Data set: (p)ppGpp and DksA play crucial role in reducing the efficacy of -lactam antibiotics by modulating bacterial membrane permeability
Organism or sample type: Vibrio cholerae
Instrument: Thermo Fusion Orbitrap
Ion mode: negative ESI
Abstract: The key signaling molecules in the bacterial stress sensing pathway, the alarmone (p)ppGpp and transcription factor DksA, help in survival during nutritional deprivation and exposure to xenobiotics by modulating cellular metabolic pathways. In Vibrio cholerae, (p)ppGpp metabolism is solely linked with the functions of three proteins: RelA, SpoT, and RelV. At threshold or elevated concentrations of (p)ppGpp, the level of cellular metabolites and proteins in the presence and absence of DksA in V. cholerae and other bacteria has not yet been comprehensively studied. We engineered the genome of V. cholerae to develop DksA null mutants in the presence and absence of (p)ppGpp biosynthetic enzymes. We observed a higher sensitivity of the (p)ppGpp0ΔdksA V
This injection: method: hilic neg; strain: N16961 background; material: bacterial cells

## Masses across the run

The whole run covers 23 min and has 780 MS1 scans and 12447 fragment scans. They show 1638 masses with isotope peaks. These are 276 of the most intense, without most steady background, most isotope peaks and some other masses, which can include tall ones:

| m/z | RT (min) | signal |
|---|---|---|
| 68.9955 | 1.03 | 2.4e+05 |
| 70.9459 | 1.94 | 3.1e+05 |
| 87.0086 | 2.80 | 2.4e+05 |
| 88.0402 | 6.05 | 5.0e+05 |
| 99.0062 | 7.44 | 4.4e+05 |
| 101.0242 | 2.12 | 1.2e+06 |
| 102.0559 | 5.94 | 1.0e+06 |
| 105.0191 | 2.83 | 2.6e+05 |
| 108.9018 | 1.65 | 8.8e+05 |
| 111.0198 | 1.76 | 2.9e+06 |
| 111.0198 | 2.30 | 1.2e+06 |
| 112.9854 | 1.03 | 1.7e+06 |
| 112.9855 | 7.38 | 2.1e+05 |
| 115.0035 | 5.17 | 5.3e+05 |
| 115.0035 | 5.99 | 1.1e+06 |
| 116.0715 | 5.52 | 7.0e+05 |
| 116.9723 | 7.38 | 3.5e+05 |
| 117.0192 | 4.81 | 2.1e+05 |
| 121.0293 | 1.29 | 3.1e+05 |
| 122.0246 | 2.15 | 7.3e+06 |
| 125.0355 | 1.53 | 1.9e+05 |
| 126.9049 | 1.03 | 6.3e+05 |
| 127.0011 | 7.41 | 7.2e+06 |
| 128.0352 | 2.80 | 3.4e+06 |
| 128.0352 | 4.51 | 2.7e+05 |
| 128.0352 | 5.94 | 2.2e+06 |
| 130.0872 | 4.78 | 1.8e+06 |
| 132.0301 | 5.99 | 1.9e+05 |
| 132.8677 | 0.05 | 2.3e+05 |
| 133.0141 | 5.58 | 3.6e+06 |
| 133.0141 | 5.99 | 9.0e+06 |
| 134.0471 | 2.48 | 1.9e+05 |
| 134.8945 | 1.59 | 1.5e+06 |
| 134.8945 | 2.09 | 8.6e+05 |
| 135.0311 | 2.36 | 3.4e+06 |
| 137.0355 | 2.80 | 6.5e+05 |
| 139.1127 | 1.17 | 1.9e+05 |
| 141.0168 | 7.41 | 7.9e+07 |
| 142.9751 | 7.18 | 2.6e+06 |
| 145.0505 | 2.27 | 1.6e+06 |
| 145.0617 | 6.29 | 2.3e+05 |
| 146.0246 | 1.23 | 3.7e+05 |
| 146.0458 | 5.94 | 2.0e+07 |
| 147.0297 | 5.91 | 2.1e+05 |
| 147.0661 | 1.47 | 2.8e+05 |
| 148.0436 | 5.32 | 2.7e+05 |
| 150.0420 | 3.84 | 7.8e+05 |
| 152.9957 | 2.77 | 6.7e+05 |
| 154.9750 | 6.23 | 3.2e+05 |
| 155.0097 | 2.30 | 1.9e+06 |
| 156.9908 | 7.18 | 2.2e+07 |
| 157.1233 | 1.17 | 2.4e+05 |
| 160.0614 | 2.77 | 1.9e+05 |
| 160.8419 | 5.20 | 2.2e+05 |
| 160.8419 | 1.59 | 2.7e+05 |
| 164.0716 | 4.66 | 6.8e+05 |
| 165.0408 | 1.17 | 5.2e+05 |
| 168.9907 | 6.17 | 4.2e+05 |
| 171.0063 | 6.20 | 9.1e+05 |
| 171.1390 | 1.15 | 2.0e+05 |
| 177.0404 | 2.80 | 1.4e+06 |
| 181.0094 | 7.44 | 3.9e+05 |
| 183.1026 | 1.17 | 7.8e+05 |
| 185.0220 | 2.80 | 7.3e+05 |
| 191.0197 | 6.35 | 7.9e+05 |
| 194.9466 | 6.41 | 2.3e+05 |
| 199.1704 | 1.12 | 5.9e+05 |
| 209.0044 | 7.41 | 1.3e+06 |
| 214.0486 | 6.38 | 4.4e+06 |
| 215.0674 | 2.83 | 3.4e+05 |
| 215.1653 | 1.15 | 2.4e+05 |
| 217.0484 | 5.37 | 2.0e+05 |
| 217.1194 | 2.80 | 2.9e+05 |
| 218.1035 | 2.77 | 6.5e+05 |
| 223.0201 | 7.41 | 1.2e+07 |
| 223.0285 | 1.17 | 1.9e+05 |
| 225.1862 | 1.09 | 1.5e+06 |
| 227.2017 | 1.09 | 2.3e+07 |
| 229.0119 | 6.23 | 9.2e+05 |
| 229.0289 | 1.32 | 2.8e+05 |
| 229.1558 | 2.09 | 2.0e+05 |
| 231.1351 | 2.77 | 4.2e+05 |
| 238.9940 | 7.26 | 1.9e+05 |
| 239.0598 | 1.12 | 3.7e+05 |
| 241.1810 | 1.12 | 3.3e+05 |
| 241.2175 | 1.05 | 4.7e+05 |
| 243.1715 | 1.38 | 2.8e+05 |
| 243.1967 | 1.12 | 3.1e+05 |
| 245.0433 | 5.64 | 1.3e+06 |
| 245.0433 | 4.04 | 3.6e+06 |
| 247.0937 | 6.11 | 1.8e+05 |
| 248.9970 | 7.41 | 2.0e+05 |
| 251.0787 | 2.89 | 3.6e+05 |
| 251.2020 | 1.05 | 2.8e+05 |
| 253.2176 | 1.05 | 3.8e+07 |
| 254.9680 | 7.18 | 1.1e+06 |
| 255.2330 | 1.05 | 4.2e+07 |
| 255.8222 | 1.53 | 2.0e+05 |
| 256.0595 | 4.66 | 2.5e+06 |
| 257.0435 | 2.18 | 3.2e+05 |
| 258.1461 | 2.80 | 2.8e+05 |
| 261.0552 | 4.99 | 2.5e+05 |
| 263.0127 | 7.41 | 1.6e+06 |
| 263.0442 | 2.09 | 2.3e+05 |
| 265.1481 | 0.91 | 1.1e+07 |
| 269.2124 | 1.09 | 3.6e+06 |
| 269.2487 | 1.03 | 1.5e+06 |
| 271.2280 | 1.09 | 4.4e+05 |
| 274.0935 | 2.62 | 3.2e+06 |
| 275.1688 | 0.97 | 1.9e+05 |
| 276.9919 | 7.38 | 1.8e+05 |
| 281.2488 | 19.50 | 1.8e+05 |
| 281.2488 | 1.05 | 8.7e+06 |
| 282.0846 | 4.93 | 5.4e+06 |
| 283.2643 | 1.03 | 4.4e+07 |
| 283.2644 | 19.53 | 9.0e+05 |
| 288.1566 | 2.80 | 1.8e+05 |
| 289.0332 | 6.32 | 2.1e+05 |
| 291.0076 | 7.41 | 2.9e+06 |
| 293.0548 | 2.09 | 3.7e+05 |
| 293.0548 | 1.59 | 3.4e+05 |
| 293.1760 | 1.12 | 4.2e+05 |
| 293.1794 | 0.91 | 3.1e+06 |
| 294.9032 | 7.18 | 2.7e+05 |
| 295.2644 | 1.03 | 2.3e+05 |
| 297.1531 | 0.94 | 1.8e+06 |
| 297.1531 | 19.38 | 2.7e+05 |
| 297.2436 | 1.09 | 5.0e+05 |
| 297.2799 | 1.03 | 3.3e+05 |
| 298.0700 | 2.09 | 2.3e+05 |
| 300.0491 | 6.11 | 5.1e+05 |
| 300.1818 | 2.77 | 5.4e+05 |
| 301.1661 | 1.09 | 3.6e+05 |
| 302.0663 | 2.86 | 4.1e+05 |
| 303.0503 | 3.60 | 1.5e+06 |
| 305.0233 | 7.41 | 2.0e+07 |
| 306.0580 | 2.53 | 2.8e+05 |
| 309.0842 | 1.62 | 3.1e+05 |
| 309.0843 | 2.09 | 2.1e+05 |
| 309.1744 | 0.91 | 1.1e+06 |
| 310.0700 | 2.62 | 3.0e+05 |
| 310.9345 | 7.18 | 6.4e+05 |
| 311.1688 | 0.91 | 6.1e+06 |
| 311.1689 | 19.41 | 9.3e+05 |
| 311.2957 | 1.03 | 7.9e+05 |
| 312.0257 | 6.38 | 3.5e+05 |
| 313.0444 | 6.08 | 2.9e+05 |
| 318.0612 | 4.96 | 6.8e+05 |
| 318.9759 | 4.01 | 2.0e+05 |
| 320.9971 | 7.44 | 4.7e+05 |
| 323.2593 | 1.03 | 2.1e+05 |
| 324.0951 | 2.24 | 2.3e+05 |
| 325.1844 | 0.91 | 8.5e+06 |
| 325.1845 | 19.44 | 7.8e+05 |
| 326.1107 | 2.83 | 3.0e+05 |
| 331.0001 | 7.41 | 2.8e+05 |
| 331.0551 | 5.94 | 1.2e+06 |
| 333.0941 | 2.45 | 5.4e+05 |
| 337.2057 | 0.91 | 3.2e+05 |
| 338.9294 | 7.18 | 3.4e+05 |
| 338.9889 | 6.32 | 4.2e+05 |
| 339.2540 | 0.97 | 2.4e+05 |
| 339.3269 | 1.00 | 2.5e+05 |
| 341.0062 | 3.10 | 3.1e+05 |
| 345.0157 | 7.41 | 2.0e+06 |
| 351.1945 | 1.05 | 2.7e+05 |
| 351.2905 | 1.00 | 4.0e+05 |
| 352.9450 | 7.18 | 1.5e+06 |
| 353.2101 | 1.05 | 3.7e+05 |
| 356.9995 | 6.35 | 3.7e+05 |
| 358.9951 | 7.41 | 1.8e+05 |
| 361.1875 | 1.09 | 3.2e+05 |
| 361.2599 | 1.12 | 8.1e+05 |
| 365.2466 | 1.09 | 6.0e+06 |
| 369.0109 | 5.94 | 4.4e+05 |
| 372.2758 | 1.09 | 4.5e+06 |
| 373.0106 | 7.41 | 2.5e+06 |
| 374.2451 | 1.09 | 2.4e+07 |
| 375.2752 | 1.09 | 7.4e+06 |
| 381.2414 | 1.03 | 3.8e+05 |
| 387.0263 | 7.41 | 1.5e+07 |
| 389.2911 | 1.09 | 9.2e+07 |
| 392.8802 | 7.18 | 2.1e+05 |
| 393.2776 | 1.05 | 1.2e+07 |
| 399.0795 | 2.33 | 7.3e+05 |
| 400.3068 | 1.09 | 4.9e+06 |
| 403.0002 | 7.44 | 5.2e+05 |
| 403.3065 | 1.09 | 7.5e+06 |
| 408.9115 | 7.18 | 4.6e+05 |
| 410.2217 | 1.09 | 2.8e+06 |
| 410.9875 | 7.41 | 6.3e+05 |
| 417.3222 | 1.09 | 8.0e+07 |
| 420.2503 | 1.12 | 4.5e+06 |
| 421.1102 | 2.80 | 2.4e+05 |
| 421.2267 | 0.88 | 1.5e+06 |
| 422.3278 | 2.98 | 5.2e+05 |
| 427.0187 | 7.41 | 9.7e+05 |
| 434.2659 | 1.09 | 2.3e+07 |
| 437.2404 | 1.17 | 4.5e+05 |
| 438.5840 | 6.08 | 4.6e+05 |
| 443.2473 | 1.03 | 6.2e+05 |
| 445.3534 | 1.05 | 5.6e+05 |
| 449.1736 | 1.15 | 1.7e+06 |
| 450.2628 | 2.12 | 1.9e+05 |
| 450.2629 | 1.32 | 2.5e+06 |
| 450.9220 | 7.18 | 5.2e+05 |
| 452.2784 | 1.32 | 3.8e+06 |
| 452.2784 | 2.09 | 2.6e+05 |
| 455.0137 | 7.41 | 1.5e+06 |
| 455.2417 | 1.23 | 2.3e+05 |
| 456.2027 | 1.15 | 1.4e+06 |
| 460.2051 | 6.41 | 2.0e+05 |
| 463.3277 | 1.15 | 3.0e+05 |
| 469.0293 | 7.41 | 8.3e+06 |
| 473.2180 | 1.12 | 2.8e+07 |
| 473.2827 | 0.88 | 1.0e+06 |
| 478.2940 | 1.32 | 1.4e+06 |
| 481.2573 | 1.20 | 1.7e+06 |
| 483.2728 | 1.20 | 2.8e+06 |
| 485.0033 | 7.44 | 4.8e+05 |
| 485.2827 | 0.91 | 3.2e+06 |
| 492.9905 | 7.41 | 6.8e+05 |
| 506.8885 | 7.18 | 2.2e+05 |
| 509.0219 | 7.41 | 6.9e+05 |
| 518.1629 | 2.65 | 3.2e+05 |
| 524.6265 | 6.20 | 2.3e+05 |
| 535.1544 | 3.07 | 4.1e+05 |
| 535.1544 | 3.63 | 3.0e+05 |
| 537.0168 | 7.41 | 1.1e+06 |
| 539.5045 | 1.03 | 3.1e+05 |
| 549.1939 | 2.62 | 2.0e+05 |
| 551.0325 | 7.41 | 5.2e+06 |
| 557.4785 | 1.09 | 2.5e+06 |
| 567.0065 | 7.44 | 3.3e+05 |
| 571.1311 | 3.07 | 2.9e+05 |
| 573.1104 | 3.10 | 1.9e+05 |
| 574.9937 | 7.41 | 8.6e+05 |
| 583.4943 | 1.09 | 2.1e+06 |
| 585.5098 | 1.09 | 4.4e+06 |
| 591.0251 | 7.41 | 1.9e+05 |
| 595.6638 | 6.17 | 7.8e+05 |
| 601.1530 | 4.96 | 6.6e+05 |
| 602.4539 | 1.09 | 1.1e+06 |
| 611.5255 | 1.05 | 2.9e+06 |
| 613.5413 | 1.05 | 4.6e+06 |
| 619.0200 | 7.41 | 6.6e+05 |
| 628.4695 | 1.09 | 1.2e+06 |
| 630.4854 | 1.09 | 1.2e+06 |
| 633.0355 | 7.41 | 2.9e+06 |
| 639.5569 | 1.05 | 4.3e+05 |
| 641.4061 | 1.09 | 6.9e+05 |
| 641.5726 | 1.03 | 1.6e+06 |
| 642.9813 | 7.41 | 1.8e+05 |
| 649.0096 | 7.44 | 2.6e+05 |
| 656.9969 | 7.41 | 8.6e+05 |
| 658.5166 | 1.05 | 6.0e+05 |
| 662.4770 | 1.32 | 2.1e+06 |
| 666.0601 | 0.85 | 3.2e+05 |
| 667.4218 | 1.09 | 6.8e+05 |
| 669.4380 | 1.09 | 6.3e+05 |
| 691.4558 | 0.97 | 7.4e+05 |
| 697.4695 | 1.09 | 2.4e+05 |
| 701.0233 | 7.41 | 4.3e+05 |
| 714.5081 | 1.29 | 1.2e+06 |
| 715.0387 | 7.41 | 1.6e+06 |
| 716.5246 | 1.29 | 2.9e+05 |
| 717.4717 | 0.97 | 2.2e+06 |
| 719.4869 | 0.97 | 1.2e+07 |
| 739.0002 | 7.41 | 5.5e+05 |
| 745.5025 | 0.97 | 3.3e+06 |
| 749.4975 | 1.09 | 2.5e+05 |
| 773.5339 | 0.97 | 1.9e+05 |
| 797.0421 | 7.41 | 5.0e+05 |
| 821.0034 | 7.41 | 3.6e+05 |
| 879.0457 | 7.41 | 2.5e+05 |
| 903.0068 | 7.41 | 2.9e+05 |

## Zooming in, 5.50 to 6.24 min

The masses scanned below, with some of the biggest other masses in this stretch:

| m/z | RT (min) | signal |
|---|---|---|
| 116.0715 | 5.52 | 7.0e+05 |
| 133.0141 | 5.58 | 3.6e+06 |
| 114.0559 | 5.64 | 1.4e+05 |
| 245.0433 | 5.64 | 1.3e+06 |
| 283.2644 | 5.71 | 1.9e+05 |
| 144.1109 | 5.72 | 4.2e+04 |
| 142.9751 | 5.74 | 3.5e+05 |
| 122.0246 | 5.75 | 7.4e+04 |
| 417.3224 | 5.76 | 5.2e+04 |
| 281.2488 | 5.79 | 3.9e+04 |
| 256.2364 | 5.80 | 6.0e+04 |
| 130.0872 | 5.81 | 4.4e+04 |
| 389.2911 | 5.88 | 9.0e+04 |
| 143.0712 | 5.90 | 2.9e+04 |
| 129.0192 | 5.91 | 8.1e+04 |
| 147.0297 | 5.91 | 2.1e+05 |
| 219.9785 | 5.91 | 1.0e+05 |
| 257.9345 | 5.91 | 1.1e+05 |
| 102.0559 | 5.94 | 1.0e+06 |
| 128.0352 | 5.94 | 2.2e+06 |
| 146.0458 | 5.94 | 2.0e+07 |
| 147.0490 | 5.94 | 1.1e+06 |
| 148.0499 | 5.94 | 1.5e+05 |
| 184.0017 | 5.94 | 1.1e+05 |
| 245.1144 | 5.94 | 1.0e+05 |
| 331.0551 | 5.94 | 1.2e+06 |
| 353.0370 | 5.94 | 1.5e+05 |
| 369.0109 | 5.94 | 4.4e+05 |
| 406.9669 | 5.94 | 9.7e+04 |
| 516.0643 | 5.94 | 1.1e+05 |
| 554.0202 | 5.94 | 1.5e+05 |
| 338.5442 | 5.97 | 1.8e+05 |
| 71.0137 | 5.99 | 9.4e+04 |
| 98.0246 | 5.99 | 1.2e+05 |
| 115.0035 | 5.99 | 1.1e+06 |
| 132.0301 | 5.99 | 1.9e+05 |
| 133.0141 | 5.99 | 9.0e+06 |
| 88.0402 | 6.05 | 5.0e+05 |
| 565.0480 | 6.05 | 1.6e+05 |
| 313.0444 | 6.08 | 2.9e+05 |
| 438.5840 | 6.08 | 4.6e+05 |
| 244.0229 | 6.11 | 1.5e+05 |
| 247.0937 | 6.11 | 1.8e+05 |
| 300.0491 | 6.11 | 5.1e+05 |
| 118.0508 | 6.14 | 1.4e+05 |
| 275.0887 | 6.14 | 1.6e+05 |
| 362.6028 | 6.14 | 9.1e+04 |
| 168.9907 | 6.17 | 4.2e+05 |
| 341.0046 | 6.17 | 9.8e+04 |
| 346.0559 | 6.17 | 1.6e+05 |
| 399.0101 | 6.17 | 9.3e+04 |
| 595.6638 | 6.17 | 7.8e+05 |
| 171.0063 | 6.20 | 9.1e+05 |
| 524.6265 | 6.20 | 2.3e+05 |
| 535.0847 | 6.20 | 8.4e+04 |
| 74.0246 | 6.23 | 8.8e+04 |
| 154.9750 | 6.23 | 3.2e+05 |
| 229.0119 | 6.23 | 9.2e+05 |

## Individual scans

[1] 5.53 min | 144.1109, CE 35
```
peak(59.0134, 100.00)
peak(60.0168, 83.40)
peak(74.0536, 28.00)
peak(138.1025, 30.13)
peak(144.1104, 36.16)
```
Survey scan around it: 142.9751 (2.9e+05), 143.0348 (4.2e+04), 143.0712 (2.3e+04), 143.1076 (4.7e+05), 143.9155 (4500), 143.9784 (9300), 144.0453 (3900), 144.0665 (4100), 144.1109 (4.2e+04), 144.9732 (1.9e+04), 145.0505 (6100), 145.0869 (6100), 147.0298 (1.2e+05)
Composition C8H15O2-; not identified further. The selected precursor is its M+1 isotope peak.

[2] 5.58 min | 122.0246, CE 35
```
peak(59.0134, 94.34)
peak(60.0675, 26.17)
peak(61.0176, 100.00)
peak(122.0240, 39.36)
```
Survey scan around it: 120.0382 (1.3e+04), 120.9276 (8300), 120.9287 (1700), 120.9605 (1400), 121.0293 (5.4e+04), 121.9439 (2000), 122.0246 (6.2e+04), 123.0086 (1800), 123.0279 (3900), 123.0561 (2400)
Best ion formula, uncertain: C6H4NO2-.

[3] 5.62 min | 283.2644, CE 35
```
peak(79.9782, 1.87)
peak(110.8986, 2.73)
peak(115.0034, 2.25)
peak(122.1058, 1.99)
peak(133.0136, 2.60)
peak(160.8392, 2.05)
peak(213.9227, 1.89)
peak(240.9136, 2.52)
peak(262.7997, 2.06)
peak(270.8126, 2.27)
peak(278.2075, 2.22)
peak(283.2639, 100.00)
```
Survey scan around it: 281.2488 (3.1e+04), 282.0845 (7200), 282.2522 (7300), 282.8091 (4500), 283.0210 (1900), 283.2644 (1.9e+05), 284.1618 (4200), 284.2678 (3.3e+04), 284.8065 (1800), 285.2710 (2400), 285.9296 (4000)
Best ion formula, uncertain: C18H35O2-.

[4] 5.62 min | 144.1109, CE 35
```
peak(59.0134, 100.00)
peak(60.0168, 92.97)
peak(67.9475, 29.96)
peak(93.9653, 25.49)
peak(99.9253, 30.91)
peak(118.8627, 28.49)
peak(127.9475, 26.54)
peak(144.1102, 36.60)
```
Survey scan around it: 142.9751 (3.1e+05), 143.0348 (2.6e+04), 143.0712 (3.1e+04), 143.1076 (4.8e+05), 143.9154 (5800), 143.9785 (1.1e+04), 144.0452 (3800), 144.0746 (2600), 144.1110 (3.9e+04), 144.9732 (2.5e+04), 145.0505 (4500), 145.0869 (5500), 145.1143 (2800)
Composition C8H15O2-; not identified further. The selected precursor is its M+1 isotope peak.

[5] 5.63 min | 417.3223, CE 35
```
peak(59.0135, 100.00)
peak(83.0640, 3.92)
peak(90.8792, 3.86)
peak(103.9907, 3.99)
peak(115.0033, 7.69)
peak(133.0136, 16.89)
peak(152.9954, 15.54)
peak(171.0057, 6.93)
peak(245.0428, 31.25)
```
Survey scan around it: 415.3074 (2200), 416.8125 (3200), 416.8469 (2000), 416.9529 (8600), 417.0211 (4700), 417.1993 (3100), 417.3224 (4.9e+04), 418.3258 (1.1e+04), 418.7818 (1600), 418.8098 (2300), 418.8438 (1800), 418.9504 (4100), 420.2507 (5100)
Best ion formula, uncertain: C23H45O6-. This scan alone may not settle the call.
Assigned peaks: 133.0136 C4H5O5-; 115.0033 C4H3O4-; 59.0135 C2H3O2-

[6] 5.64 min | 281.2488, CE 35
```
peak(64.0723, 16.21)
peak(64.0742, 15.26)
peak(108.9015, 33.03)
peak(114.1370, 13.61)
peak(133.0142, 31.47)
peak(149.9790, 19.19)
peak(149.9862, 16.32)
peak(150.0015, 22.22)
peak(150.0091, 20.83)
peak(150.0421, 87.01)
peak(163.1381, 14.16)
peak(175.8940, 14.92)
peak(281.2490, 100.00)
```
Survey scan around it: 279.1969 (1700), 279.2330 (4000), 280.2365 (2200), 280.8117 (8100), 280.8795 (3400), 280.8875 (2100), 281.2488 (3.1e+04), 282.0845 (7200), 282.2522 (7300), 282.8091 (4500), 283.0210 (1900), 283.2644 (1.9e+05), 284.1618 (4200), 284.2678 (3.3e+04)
Composition C18H33O2-; not identified further. Some main peaks are unassigned, so the spectrum may be mixed.

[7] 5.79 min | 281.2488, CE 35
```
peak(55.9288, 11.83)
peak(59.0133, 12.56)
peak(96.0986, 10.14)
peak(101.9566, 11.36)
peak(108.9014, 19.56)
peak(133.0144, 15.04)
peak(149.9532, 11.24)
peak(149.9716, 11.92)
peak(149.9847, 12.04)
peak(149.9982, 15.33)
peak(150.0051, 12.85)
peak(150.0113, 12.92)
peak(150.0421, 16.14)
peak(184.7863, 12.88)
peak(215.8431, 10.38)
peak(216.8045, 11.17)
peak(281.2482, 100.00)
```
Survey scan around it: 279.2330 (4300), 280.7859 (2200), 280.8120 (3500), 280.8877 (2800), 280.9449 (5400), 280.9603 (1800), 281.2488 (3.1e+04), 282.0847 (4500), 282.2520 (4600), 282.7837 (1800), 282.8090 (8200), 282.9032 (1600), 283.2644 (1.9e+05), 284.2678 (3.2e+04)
Best ion formula, uncertain: C18H33O2-. This scan alone may not settle the call. Some main peaks are unassigned, so the spectrum may be mixed.

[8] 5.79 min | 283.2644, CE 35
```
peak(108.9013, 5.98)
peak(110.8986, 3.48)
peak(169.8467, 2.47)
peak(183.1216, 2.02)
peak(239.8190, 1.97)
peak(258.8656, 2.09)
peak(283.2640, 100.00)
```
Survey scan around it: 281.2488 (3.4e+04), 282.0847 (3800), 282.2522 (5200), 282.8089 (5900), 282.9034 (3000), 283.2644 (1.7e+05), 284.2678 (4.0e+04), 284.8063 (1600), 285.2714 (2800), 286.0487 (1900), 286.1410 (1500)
Best ion formula, uncertain: C18H35O2-.

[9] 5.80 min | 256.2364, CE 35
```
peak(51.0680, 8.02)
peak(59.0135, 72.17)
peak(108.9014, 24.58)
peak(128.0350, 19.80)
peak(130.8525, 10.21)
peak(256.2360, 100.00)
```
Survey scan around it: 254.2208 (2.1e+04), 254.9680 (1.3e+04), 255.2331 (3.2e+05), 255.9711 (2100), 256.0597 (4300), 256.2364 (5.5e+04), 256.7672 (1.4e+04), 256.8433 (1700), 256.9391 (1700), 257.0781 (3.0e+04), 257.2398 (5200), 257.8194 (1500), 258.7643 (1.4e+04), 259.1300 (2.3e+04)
Likely formula C16H32O2 ([M-H]-, ion C16H31O2-). The selected precursor is its M+1 isotope peak.

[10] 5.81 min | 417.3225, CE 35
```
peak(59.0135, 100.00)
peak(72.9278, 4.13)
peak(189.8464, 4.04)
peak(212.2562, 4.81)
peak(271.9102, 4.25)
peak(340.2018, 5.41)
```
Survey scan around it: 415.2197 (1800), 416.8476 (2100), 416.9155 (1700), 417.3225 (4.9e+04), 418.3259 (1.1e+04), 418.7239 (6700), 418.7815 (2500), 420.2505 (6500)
Best ion formula, uncertain: C23H45O6-.
Assigned peaks: 59.0135 C2H3O2-

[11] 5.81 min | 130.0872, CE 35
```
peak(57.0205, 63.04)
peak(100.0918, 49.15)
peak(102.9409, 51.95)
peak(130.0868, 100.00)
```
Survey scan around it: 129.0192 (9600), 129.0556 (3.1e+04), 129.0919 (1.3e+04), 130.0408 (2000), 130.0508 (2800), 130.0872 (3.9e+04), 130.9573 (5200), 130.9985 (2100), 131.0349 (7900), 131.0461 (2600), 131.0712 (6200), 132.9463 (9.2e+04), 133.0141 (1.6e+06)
Best ion formula, uncertain: C6H12NO2-. This scan alone may not settle the call. Some main peaks are unassigned, so the spectrum may be mixed.

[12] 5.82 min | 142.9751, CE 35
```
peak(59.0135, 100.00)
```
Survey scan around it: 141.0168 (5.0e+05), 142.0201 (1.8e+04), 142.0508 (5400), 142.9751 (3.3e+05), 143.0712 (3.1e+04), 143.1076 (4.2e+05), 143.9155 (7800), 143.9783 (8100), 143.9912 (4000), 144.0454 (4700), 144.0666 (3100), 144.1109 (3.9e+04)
Best ion formula, uncertain: C2H4ClO5-. This ion alone may not settle the call. The spectrum may be mixed.

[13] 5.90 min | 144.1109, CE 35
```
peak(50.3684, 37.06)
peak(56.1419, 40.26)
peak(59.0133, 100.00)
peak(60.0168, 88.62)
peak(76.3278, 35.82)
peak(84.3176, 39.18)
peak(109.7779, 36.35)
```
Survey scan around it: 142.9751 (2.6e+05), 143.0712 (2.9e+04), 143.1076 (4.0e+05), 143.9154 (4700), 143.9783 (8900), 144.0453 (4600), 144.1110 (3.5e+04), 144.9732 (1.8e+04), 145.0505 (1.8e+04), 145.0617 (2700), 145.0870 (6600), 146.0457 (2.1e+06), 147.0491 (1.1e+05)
Best ion formula, uncertain: C8H15O2-. The selected precursor is its M+1 isotope peak.

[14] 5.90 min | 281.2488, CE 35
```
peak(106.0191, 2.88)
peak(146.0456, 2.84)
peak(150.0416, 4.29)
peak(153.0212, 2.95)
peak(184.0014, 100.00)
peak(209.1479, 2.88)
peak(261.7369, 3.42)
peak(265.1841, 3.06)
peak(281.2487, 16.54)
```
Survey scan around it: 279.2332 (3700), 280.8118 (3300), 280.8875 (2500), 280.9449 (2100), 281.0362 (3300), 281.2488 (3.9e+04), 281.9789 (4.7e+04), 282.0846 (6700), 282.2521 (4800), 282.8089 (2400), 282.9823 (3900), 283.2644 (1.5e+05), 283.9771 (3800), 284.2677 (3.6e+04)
Best ion formula, uncertain: C18H33O2-. Some main peaks are unassigned, so the spectrum may be mixed. The spectrum may be mixed.

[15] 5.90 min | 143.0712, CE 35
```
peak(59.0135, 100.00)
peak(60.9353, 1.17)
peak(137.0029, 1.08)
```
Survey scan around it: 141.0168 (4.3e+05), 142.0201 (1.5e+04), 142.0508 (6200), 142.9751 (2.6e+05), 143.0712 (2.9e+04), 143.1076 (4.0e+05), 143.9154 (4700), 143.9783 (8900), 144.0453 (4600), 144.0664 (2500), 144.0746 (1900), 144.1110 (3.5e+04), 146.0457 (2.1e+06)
Composition C7H11O3-; not identified further.
Assigned peaks: 59.0135 C2H3O2-

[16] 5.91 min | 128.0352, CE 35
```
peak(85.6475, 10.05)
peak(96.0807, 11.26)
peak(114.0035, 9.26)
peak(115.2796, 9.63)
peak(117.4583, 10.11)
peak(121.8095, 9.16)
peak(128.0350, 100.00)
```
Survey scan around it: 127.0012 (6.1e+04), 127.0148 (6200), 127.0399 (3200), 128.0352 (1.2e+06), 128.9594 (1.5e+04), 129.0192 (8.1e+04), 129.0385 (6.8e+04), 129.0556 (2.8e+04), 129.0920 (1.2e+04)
Composition C5H6NO3-; not identified further. This ion alone may not settle the call.

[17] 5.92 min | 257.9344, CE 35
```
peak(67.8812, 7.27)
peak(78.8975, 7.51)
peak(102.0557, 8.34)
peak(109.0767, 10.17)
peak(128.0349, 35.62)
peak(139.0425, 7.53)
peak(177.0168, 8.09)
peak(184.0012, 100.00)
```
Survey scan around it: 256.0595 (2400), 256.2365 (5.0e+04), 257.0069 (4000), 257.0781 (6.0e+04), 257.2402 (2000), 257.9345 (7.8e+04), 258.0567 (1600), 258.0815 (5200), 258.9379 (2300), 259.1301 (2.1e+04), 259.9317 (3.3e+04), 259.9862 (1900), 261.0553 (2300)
No formula scored well. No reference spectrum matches.

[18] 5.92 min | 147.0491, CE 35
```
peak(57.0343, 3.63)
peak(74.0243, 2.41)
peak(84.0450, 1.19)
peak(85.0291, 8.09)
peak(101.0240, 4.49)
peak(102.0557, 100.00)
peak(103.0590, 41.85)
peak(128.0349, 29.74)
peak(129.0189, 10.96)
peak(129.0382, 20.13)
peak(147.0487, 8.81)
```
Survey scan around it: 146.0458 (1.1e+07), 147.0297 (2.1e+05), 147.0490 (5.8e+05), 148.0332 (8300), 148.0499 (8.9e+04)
[M-H]- of C5H9NO4, probably glutamic acid, NC(CCC(=O)O)C(=O)O. The selected precursor is its M+1 isotope peak.

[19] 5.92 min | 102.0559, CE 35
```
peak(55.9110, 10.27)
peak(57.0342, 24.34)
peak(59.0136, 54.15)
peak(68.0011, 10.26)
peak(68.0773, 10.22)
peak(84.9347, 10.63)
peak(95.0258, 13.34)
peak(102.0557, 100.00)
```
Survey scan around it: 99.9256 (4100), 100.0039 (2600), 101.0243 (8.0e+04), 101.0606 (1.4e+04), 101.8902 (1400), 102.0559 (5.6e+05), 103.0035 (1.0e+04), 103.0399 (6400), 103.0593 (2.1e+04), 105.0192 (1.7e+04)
Likely formula C4H9NO2 ([M-H]-, ion C4H8NO2-). This scan alone may not settle the call.
Assigned peaks: 102.0557 precursor; 59.0136 C2H3O2-; 57.0342 C3H5O-

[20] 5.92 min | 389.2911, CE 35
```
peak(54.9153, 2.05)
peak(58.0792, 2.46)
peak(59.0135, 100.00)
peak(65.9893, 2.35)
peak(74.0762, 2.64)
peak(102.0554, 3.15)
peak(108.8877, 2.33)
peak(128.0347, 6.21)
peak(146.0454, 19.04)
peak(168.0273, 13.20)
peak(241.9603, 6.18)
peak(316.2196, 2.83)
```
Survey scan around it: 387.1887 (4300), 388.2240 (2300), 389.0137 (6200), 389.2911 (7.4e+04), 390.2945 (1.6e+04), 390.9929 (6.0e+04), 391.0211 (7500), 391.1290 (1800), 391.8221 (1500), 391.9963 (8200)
Best ion formula, uncertain: C21H41O6-.
Assigned peaks: 59.0135 C2H3O2-

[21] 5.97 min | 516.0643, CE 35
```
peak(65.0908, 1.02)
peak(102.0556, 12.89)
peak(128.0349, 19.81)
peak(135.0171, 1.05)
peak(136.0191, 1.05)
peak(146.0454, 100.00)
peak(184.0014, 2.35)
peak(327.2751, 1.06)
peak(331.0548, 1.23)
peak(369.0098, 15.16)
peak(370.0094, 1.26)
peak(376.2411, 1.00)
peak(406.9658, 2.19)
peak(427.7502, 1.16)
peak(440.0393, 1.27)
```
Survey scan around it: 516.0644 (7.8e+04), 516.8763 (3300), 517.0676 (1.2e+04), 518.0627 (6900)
No formula scored well. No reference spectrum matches.

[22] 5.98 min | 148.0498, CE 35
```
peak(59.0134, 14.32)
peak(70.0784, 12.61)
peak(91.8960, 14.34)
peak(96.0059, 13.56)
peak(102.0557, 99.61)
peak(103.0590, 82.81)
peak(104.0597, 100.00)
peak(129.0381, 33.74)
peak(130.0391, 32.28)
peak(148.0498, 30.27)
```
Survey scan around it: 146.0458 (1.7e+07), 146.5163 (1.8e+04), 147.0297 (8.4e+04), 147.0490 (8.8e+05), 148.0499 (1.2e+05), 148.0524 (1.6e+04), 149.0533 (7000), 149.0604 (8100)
Precursor loses H2O to 130.0391, CO2 to 104.0597. No formula scored well. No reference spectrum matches.

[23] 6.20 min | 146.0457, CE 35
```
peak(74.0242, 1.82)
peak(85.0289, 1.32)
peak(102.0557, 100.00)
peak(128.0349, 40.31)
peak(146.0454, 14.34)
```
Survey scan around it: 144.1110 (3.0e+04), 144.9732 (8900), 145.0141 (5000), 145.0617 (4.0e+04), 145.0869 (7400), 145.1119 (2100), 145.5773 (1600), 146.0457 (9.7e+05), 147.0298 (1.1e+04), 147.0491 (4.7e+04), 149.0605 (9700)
C5H9NO4, seen as [M-H]-; assigned to glutamic acid, NC(CCC(=O)O)C(=O)O.
Ranked candidates for C5H9NO4 [M-H]-: glutamic acid, NC(CCC(=O)O)C(=O)O 96%; not listed 4%
Assigned peaks: 146.0454 precursor; 128.0349 C5H6NO3-; 102.0557 C4H8NO2-

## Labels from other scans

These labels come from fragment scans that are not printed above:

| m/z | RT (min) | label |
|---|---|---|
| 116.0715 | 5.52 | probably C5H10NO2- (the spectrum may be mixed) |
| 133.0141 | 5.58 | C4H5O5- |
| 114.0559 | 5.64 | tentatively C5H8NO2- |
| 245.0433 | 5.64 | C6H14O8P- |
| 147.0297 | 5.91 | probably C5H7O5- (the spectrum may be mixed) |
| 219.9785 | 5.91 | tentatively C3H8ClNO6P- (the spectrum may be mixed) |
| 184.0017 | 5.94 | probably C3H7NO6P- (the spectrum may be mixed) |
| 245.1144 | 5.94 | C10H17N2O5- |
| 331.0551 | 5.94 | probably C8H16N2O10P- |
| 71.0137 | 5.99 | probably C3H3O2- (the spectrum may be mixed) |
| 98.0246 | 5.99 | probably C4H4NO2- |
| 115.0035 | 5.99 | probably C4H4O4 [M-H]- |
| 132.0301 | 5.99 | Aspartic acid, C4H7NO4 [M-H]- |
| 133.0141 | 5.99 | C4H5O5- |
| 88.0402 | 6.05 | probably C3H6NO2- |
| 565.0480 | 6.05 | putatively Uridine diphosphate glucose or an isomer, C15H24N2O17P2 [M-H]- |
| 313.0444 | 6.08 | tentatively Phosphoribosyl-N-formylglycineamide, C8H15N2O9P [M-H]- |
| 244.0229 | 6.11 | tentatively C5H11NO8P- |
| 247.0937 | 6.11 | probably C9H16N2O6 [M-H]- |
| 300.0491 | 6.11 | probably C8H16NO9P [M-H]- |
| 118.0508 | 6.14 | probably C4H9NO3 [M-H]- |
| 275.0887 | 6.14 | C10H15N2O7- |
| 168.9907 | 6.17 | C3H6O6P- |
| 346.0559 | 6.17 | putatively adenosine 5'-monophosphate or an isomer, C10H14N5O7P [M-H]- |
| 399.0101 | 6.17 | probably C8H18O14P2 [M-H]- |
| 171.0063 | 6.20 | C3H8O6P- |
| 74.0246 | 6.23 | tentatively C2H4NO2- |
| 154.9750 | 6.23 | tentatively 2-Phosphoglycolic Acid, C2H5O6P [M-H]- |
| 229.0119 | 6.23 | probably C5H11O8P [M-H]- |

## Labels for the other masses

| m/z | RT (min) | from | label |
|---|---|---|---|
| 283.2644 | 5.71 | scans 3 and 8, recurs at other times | tentatively C18H35O2- (perhaps background, or a peak's tail) |
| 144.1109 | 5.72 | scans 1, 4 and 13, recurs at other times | perhaps an isotope peak of C8H15O2- (perhaps background, or a peak's tail) |
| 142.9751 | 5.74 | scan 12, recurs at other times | tentatively C2H4ClO5- (the spectrum may be mixed) (perhaps background, or a peak's tail) |
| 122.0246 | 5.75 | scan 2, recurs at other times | tentatively C6H4NO2- (perhaps background, or a peak's tail) |
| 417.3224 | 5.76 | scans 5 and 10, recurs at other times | tentatively C23H45O6- (perhaps background, or a peak's tail) |
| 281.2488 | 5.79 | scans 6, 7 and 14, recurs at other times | probably C18H33O2- (the spectrum may be mixed) (perhaps background, or a peak's tail) |
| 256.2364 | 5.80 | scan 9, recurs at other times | perhaps an isotope peak of C16H31O2- (perhaps background, or a peak's tail) |
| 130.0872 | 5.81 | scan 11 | tentatively C6H12NO2- (the spectrum may be mixed) |
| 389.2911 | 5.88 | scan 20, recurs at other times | tentatively C21H41O6- (perhaps background, or a peak's tail) |
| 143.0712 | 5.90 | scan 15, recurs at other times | C7H11O3- (perhaps background, or a peak's tail) |
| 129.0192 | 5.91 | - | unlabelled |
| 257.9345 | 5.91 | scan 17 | unlabelled |
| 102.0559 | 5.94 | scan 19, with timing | C4H8NO2-, probably an in-source fragment of the molecule that gives 146.0458 (glutamic acid) |
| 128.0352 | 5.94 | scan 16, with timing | C5H6NO3-, probably an in-source fragment of the molecule that gives 146.0458 (glutamic acid) |
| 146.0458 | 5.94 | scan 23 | glutamic acid, C5H9NO4 [M-H]- |
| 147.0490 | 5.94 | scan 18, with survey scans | probably an isotope peak of 146.0458 |
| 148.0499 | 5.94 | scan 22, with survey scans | probably an isotope peak of 146.0458 |
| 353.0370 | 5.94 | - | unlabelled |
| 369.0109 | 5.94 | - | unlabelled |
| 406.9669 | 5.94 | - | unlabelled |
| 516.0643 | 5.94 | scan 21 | unlabelled |
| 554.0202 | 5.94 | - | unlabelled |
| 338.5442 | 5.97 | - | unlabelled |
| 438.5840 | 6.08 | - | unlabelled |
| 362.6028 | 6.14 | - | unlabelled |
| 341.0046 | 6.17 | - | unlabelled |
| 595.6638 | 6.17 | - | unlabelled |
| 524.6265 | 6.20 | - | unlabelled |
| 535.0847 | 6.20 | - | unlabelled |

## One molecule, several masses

- At 5.94 min, 3 masses probably come from one molecule, glutamic acid (C5H9NO4): 146.0458 [M-H]-, 102.0559 fragment and 128.0352 fragment.